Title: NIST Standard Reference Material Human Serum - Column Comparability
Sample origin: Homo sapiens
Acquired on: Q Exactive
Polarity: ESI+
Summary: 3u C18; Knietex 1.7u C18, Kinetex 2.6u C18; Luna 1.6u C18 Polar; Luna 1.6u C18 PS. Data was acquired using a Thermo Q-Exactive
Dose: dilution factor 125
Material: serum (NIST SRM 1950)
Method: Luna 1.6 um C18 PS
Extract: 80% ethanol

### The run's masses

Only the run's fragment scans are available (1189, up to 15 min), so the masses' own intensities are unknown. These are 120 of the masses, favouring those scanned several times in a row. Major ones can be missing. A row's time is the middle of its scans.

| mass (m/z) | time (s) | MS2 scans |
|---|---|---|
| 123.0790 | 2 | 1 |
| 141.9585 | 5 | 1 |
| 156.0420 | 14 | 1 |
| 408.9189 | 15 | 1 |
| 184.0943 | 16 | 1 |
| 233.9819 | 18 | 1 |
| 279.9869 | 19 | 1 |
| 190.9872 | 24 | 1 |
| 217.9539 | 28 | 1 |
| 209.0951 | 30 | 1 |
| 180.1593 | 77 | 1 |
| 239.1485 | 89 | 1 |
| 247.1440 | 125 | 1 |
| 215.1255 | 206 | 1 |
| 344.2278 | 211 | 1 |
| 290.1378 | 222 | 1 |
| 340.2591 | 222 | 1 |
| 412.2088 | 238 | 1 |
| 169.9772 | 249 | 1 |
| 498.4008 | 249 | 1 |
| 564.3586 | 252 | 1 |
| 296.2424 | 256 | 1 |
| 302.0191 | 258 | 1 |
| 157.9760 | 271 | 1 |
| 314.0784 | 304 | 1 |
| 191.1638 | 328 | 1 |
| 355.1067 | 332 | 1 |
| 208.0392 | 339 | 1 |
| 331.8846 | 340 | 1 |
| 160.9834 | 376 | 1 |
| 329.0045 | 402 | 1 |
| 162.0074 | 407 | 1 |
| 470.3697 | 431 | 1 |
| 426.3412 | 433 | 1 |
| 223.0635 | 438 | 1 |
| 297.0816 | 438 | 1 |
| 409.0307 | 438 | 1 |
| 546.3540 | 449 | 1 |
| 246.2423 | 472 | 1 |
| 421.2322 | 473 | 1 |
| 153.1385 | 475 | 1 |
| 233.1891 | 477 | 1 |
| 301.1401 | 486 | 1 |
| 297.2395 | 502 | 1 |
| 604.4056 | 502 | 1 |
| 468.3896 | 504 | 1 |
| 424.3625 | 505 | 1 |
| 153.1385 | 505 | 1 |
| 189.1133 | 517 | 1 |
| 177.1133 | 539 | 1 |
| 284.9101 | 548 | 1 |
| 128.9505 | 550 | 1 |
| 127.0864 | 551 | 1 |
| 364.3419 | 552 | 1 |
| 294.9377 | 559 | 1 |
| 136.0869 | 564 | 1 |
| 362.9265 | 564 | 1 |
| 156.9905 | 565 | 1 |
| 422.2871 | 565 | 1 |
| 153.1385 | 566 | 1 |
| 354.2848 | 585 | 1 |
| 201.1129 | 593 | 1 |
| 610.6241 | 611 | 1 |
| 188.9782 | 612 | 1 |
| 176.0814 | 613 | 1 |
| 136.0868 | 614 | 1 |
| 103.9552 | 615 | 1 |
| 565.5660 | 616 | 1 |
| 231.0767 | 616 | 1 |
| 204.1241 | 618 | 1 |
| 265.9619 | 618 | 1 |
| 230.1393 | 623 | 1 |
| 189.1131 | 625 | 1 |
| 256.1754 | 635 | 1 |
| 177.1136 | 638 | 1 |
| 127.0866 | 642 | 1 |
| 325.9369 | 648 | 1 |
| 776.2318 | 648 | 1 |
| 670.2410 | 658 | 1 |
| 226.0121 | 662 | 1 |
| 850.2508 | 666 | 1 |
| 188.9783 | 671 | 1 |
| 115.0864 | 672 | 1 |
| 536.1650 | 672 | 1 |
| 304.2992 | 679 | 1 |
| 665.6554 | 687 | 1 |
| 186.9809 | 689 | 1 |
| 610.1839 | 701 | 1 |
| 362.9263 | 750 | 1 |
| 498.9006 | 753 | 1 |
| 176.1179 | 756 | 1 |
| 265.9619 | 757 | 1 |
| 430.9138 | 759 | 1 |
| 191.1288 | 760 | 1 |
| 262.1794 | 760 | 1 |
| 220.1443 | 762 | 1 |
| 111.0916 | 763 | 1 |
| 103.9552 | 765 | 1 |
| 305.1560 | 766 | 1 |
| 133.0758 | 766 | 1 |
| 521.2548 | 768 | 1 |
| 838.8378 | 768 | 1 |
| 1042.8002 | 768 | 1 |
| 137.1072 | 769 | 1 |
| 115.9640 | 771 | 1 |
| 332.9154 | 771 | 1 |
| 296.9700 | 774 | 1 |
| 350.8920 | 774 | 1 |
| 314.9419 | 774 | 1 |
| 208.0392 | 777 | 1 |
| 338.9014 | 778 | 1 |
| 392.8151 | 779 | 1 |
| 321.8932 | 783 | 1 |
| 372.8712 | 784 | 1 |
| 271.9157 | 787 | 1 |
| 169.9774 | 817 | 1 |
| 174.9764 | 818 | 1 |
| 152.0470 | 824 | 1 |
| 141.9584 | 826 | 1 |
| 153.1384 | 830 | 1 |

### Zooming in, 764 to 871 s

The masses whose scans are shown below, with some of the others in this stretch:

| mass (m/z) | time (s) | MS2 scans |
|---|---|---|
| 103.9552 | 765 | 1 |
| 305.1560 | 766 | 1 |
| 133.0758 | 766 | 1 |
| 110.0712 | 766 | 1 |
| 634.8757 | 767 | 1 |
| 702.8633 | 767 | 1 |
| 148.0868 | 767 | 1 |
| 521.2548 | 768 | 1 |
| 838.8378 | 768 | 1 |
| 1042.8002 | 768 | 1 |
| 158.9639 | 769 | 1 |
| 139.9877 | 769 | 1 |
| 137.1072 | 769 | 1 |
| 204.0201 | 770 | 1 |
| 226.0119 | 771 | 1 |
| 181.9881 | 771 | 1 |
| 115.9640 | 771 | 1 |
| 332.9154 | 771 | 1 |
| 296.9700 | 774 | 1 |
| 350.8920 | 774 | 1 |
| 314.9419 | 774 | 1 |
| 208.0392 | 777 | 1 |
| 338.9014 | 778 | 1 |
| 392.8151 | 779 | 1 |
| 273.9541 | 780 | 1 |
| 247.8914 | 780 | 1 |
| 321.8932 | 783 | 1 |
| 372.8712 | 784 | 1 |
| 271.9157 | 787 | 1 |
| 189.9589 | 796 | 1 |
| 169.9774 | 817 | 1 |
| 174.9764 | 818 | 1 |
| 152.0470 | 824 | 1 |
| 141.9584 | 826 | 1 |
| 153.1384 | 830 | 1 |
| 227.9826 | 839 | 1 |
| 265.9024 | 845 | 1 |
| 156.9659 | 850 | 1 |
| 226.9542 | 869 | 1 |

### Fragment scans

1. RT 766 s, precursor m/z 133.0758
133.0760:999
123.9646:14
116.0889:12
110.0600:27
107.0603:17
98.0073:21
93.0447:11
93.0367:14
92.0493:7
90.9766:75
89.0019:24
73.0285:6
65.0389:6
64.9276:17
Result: Ion formula probably C8H9N2+. The call may need more than this one scan.

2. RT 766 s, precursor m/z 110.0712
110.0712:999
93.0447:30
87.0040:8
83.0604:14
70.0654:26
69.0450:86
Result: Assigned ions: 93.0447 C5H5N2+, 83.0604 C4H7N2+, 70.0654 C4H8N+, 69.0450 C3H5N2+. Ion formula C5H8N3+; adduct and structure open.

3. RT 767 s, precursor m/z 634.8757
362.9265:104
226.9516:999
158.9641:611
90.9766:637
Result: Likely salt cluster ion.

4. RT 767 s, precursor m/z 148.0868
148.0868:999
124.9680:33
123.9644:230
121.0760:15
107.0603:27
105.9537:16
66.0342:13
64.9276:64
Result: Fragments: 121.0760 C7H9N2+, 107.0603 C6H7N2+, 66.0342 C4H4N+. Ion formula probably C8H10N3+.

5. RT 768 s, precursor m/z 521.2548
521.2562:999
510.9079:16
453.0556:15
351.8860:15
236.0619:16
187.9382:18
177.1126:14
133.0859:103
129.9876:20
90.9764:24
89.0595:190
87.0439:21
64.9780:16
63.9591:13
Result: Candidate ion formulas, none certain: C26H42NaO7S+, score 0.14. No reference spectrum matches.

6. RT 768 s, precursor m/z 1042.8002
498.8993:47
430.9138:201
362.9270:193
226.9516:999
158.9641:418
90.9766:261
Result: Likely salt cluster ion.

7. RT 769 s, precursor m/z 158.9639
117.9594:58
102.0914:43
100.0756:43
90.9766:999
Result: Likely salt cluster ion.

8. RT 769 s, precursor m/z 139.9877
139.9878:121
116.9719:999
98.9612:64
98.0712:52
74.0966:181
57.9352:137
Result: Probably not a sample metabolite as such: nickel adduct ion, NiC4H6N2+.

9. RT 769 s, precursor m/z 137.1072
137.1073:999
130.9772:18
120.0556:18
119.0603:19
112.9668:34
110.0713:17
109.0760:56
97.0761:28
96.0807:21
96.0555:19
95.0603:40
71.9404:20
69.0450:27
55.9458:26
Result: Neutral losses: C2H4 to 109.0760, C3H6 to 95.0603, C5H8 to 69.0450. Fragment formulas: 109.0760 C6H9N2+, 97.0761 C5H9N2+, 96.0807 C6H10N+, 95.0603 C5H7N2+, 69.0450 C3H5N2+. Ion formula C8H13N2+; adduct and structure open.

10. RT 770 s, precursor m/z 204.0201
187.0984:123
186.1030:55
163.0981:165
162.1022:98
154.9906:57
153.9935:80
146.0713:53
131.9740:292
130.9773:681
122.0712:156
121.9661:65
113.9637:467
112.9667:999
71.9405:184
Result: Likely inorganic or metal-containing ion. This scan alone may not settle the call.

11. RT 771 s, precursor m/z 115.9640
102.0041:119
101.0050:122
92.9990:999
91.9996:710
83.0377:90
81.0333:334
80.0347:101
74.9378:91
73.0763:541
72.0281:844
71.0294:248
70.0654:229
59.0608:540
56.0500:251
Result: No confident formula. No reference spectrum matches.

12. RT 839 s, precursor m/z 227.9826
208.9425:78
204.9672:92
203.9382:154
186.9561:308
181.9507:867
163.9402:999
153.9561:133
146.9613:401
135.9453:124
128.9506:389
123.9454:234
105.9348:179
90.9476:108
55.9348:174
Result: Likely inorganic or metal-containing ion.

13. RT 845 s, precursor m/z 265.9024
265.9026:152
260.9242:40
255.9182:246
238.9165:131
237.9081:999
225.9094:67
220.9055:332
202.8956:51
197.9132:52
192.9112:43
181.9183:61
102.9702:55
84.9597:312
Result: Likely inorganic or metal-containing ion.

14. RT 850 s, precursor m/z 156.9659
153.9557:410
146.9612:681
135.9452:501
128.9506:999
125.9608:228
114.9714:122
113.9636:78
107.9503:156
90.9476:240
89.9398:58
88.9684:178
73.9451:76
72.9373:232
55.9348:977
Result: Likely inorganic or metal-containing ion.

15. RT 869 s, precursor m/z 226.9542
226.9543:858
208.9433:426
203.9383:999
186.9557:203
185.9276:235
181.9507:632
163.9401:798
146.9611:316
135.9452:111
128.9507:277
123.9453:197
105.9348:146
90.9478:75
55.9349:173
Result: Likely salt cluster ion.

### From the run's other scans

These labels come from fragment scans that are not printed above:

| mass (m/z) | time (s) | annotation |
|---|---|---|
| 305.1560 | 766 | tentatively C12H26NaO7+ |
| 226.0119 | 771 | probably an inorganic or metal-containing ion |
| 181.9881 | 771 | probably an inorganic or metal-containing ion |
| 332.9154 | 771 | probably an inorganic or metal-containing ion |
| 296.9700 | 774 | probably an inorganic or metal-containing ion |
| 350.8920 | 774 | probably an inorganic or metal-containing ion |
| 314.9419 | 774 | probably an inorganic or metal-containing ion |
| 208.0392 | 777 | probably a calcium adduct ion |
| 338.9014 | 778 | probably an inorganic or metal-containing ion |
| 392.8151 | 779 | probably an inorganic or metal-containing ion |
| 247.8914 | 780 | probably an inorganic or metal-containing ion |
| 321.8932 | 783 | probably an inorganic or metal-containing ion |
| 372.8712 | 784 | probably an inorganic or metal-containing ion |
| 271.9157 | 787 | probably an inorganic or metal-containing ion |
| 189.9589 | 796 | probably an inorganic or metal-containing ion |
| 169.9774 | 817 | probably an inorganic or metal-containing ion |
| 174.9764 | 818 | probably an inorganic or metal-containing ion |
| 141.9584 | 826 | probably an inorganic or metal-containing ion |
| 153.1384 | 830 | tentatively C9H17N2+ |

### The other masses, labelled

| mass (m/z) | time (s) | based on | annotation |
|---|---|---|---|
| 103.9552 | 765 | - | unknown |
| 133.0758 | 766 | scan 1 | tentatively C8H9N2+ |
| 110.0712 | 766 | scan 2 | C5H8N3+ |
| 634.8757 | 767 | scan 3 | probably a salt cluster ion |
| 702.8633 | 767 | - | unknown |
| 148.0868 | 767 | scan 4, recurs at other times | tentatively C8H10N3+ (perhaps background, or a peak's tail) |
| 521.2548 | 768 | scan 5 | unknown |
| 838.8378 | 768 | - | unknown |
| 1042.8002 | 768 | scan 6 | probably a salt cluster ion |
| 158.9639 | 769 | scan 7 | probably a salt cluster ion |
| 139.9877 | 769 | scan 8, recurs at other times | probably a nickel adduct ion (perhaps background, or a peak's tail) |
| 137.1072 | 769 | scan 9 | probably C8H13N2+ |
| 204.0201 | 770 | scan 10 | probably an inorganic or metal-containing ion |
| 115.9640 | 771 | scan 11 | unknown |
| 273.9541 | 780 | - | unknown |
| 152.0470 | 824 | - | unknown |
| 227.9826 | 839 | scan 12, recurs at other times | probably an inorganic or metal-containing ion (perhaps background, or a peak's tail) |
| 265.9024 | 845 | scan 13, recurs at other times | probably an inorganic or metal-containing ion (perhaps background, or a peak's tail) |
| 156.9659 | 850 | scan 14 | probably an inorganic or metal-containing ion |
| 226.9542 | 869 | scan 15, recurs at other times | probably a salt cluster ion (perhaps background, or a peak's tail) |